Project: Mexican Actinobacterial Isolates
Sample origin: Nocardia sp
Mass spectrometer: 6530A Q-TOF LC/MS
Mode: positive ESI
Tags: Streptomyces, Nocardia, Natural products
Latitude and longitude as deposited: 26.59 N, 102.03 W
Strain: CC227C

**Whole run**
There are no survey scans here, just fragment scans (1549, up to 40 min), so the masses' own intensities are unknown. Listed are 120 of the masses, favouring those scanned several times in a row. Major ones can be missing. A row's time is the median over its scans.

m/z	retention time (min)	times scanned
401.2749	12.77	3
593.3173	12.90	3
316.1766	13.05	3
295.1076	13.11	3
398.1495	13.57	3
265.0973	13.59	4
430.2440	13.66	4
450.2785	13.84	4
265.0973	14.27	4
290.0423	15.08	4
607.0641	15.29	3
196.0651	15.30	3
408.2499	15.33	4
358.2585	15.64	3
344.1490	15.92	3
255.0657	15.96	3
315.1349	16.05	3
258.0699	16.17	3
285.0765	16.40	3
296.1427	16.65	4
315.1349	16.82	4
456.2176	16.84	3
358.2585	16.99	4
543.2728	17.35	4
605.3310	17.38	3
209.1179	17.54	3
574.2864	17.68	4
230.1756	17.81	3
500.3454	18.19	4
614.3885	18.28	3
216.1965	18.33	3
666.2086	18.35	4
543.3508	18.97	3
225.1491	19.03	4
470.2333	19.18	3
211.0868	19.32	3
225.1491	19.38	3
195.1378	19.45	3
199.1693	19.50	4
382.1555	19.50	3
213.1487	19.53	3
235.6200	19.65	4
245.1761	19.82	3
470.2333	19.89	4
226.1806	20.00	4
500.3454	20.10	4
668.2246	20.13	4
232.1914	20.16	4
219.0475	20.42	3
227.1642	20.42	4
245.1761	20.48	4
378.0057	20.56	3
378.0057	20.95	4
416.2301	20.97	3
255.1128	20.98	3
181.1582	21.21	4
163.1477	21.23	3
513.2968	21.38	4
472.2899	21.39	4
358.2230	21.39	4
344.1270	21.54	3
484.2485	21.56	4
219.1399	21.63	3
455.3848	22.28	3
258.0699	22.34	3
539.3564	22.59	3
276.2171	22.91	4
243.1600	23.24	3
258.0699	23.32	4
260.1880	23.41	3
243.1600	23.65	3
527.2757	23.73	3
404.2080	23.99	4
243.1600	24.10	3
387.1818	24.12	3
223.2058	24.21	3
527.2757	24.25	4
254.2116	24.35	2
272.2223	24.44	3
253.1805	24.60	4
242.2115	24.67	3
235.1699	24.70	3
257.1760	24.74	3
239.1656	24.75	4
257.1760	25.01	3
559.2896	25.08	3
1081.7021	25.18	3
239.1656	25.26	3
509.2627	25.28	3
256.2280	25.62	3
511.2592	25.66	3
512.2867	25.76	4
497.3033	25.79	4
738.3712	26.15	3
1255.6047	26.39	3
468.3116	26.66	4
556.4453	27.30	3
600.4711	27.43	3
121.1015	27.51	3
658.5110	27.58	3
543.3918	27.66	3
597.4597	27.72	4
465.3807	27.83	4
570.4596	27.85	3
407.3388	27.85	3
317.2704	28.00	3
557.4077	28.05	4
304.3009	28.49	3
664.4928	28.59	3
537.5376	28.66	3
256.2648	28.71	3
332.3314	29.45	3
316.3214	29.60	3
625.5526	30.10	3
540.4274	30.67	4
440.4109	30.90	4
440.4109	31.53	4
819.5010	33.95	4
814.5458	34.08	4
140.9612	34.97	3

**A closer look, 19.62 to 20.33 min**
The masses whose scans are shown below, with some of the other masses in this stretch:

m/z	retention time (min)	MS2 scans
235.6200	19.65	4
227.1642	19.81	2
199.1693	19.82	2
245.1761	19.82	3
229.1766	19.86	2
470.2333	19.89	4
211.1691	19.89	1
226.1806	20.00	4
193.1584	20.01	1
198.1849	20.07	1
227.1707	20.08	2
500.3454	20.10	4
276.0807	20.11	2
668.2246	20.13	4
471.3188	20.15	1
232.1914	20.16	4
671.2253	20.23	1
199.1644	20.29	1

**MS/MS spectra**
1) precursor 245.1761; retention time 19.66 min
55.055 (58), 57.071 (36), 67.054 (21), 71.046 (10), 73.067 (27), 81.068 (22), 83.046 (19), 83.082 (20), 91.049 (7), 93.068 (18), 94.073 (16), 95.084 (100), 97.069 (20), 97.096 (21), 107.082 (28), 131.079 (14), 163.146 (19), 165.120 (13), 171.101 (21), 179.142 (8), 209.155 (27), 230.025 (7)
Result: Likely formula C13H24O4 ([M+H]+, ion C13H25O4+). (p = 0.78). Class: Fatty Acyls.
Annotated peaks:
55.055 = C4H7+
57.071 = C4H9+
67.054 = C5H7+
93.068 = C7H9+
95.084 = C7H11+
163.146 = C12H19+
171.101 = C9H15O3+
179.142 = C12H19O+
209.155 = C13H21O2+
Chance of each structure for C13H24O4 [M+H]+:
Brassylic acid, O=C(O)CCCCCCCCCCCC(=O)O (0.07)
none of these (0.93)

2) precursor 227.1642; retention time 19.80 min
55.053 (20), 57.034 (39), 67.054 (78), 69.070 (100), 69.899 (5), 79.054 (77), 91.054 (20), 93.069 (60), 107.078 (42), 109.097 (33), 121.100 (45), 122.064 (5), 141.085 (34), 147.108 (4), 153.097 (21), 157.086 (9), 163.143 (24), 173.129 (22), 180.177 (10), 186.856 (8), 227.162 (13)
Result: Composition C13H23O3+; not identified further. (p = 0.93).
Annotated peaks:
55.053 = C4H7+
57.034 = C3H5O+
67.054 = C5H7+
69.070 = C5H9+
79.054 = C6H7+
91.054 = C7H7+
93.069 = C7H9+
121.100 = C9H13+
157.086 = C8H13O3+
227.162 = precursor

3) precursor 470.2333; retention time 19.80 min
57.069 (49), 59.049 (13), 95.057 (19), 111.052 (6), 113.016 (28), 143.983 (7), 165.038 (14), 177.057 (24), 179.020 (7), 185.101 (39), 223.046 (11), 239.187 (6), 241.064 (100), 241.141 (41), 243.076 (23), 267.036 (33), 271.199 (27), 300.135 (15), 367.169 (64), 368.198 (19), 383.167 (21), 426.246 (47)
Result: Precursor loses CO2 to 426.246. Fragments with one fitting formula: 59.049 C3H7O+, 57.069 C4H9+.

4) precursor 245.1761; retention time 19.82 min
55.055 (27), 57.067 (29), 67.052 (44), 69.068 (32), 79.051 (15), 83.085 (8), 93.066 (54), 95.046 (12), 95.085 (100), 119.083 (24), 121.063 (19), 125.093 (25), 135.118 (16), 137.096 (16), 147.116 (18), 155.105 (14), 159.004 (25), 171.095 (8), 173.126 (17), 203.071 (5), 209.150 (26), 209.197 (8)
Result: Likely formula C13H24O4 ([M+H]+, ion C13H25O4+). (p = 0.74).
Annotated peaks:
55.055 = C4H7+
67.052 = C5H7+
69.068 = C5H9+
83.085 = C6H11+
95.085 = C7H11+
121.063 = C8H9O+
135.118 = C10H15+
147.116 = C11H15+
155.105 = C9H15O2+

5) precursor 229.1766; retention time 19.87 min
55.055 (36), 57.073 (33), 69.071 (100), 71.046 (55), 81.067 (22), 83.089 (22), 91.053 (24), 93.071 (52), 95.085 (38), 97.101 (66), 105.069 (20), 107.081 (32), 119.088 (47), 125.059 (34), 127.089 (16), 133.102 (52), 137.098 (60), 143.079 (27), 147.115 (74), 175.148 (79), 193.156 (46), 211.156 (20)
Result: Precursor loses 2 H2O to 193.156. Fragments with one fitting formula: 69.071 C5H9+.

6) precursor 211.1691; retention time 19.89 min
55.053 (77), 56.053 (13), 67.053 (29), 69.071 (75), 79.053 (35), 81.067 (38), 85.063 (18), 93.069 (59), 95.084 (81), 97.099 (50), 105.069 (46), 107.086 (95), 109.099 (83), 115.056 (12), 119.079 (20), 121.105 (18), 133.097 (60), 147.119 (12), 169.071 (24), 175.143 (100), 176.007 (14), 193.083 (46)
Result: Composition C13H23O2+; not identified further. (p = 1.00).
Annotated peaks:
55.053 = C4H7+
67.053 = C5H7+
69.071 = C5H9+
79.053 = C6H7+
93.069 = C7H9+
95.084 = C7H11+
105.069 = C8H9+
107.086 = C8H11+
109.099 = C8H13+

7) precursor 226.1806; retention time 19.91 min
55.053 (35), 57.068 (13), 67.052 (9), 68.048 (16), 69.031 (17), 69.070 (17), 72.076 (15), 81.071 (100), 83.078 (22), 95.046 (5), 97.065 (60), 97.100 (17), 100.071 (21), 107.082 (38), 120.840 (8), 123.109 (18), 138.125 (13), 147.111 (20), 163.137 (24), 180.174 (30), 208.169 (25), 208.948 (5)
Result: Composition C13H24NO2+; not identified further. (p = 0.98).
Annotated peaks:
55.053 = C4H7+
57.068 = C4H9+
68.048 = C4H6N+
69.031 = C4H5O+
69.070 = C5H9+
81.071 = C6H9+
97.065 = C6H9O+
97.100 = C7H13+
180.174 = C12H22N+
208.169 = C13H22NO+

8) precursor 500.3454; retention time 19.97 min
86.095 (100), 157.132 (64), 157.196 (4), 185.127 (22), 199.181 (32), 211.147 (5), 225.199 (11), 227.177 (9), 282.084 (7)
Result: Likely formula C24H45N5O6 ([M+H]+, ion C24H46N5O6+). (p = 0.95). Class: Polypeptides.
Annotated peaks:
86.095 = C5H12N+
157.196 = C11H25+
185.127 = C9H17N2O2+
199.181 = C11H23N2O+
211.147 = C16H19+

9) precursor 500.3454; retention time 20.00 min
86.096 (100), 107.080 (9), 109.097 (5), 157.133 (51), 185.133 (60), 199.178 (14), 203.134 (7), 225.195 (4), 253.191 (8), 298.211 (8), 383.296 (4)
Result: Likely formula C24H45N5O6 ([M+H]+, ion C24H46N5O6+). This scan alone may not settle the call. (p = 0.90).
Annotated peaks:
86.096 = C5H12N+
107.080 = C3H11N2O2+
157.133 = C8H17N2O+
185.133 = C14H17+
225.195 = C13H25N2O+
253.191 = C14H25N2O2+
383.296 = C20H39N4O3+

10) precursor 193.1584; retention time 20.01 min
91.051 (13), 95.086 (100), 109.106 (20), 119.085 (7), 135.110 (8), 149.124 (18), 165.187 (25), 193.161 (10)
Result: Best ion formula, uncertain: C13H21O+. (p = 0.68).
Annotated peaks:
95.086 = C7H11+
119.085 = C9H11+

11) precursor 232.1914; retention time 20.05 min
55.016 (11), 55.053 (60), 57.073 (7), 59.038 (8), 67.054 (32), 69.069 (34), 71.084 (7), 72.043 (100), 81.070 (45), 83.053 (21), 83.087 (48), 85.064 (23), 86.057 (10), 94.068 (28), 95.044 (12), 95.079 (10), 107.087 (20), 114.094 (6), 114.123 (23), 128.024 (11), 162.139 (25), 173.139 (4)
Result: Best ion formula, uncertain: C12H26NO3+. (p = 0.73).
Annotated peaks:
55.016 = C3H3O+
55.053 = C4H7+
67.054 = C5H7+
69.069 = C5H9+
71.084 = C5H11+
72.043 = C3H6NO+
81.070 = C6H9+
83.087 = C6H11+
85.064 = C5H9O+
107.087 = C8H11+

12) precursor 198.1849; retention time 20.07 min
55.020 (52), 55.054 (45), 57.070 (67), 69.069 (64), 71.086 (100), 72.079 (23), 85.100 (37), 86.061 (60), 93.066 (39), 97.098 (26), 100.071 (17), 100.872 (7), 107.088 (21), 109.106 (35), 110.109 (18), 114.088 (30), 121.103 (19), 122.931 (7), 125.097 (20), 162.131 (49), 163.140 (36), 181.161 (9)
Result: Likely formula C12H23NO ([M+H]+, ion C12H24NO+). (p = 0.87).
Annotated peaks:
55.020 = C3H3O+
55.054 = C4H7+
57.070 = C4H9+
69.069 = C5H9+
71.086 = C5H11+
85.100 = C6H13+
86.061 = C4H8NO+
121.103 = C9H13+
125.097 = C8H13O+
Chance of each structure for C12H23NO [M+H]+:
Azacyclotridecan-2-one, O=C1CCCCCCCCCCCN1 (0.34)
none of these (0.66)

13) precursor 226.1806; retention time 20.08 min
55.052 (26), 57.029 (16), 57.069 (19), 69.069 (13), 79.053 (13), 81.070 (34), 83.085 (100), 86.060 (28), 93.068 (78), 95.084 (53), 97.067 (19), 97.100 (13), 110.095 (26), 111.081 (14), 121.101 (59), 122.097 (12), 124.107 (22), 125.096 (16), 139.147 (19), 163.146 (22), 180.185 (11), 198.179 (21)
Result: Likely formula C13H23NO2 ([M+H]+, ion C13H24NO2+). (p = 0.84).
Annotated peaks:
57.069 = C4H9+
69.069 = C5H9+
79.053 = C6H7+
81.070 = C6H9+
83.085 = C6H11+
86.060 = C4H8NO+
93.068 = C7H9+
95.084 = C7H11+
97.100 = C7H13+
110.095 = C7H12N+
111.081 = C7H11O+
121.101 = C9H13+
122.097 = C8H12N+
125.096 = C8H13O+
139.147 = C10H19+

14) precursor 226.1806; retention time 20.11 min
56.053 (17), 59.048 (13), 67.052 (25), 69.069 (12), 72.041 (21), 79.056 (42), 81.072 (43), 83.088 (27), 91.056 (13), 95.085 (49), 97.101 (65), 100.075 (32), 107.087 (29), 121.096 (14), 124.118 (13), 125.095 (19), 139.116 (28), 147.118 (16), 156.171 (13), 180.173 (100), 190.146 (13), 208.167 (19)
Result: Likely formula C13H23NO2 ([M+H]+, ion C13H24NO2+). (p = 0.76).
Annotated peaks:
59.048 = C3H7O+
67.052 = C5H7+
69.069 = C5H9+
79.056 = C6H7+
91.056 = C7H7+
95.085 = C7H11+
97.101 = C7H13+
100.075 = C5H10NO+
107.087 = C8H11+
125.095 = C8H13O+
147.118 = C11H15+
180.173 = C12H22N+

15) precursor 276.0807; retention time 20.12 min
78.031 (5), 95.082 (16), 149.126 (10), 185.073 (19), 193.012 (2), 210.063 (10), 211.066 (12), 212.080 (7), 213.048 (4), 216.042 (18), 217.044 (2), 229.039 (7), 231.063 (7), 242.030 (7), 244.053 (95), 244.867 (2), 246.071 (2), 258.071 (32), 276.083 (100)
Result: [M+H]+ of C13H13N3O2S, probably Collismycin A, COc1cc(-c2ccccn2)nc(C=NO)c1SC. (p = 0.82).
Annotated peaks:
212.080 = C12H10N3O+
213.048 = C12H9N2S+
244.053 = C12H10N3OS+
258.071 = C13H12N3OS+
Chance of each structure for C13H13N3O2S [M+H]+:
Collismycin A, COc1cc(-c2ccccn2)nc(C=NO)c1SC (0.82)
none of these (0.18)

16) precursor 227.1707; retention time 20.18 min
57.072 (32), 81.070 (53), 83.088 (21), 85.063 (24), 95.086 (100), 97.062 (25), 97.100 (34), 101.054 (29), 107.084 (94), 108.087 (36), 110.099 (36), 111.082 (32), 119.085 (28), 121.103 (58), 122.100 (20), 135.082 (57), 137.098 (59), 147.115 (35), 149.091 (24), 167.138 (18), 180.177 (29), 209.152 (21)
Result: No annotation.

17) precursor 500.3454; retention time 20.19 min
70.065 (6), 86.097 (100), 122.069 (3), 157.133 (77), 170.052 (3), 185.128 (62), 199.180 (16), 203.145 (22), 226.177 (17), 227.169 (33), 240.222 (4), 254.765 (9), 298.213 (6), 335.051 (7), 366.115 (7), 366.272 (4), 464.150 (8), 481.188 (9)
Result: Likely formula C24H45N5O6 ([M+H]+, ion C24H46N5O6+). (p = 0.92). Class: Polypeptides.
Annotated peaks:
70.065 = C4H8N+
86.097 = C5H12N+
157.133 = C8H17N2O+
185.128 = C9H17N2O2+
199.180 = C11H23N2O+
298.213 = C15H28N3O3+

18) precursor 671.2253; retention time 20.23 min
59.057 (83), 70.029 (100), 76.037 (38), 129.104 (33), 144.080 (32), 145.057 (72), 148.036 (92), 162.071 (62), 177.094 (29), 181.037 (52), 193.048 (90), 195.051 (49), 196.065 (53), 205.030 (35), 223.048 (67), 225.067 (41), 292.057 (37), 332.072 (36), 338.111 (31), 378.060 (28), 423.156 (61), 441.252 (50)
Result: Fragments with one fitting formula: 70.029 C3H4NO+.

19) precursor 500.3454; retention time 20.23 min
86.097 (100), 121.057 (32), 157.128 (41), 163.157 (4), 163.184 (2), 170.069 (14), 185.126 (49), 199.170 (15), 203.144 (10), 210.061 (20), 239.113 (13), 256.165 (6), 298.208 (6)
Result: Likely formula C24H45N5O6 ([M+H]+, ion C24H46N5O6+). (p = 0.92). Class: Polypeptides.
Annotated peaks:
86.097 = C5H12N+
170.069 = C10H8N3+
199.170 = C12H23O2+
203.144 = C14H19O+
210.061 = C7H8N5O3+
239.113 = C10H15N4O3+
256.165 = C12H22N3O3+
298.208 = C10H28N5O5+

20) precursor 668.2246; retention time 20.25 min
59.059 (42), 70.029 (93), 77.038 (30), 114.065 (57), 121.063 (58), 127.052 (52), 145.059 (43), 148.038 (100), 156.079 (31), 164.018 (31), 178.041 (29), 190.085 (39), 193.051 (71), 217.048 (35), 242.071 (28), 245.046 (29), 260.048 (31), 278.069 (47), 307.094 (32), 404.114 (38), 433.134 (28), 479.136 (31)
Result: Fragments with one fitting formula: 145.059 C5H9N2O3+, 70.029 C3H4NO+, 59.059 C2H7N2+. Candidate ion formulas, none certain: C35H31N7NaO6+, score 0.16.

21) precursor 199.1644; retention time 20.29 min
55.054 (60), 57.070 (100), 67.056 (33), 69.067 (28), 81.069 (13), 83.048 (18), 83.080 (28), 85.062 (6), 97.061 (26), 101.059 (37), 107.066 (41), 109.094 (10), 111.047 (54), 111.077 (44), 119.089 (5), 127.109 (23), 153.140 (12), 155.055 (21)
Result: Unassigned.

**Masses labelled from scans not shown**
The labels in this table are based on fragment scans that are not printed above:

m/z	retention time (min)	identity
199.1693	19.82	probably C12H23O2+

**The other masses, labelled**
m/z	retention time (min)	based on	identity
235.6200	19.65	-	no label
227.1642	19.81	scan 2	C13H23O3+
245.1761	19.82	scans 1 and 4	probably C13H24O4 [M+H]+
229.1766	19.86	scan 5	no label
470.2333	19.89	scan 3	no label
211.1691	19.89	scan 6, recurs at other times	C13H23O2+ (perhaps background, or a peak's tail)
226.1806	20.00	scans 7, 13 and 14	probably C13H23NO2 [M+H]+
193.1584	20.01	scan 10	tentatively C13H21O+
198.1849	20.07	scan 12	probably C12H23NO [M+H]+
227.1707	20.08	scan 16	no label
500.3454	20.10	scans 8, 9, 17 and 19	probably C24H45N5O6 [M+H]+
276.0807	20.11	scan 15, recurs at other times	likely Collismycin A, C13H13N3O2S [M+H]+ (perhaps background, or a peak's tail)
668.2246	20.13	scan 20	no label
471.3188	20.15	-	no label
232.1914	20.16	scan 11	tentatively C12H26NO3+
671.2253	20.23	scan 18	no label
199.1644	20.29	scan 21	no label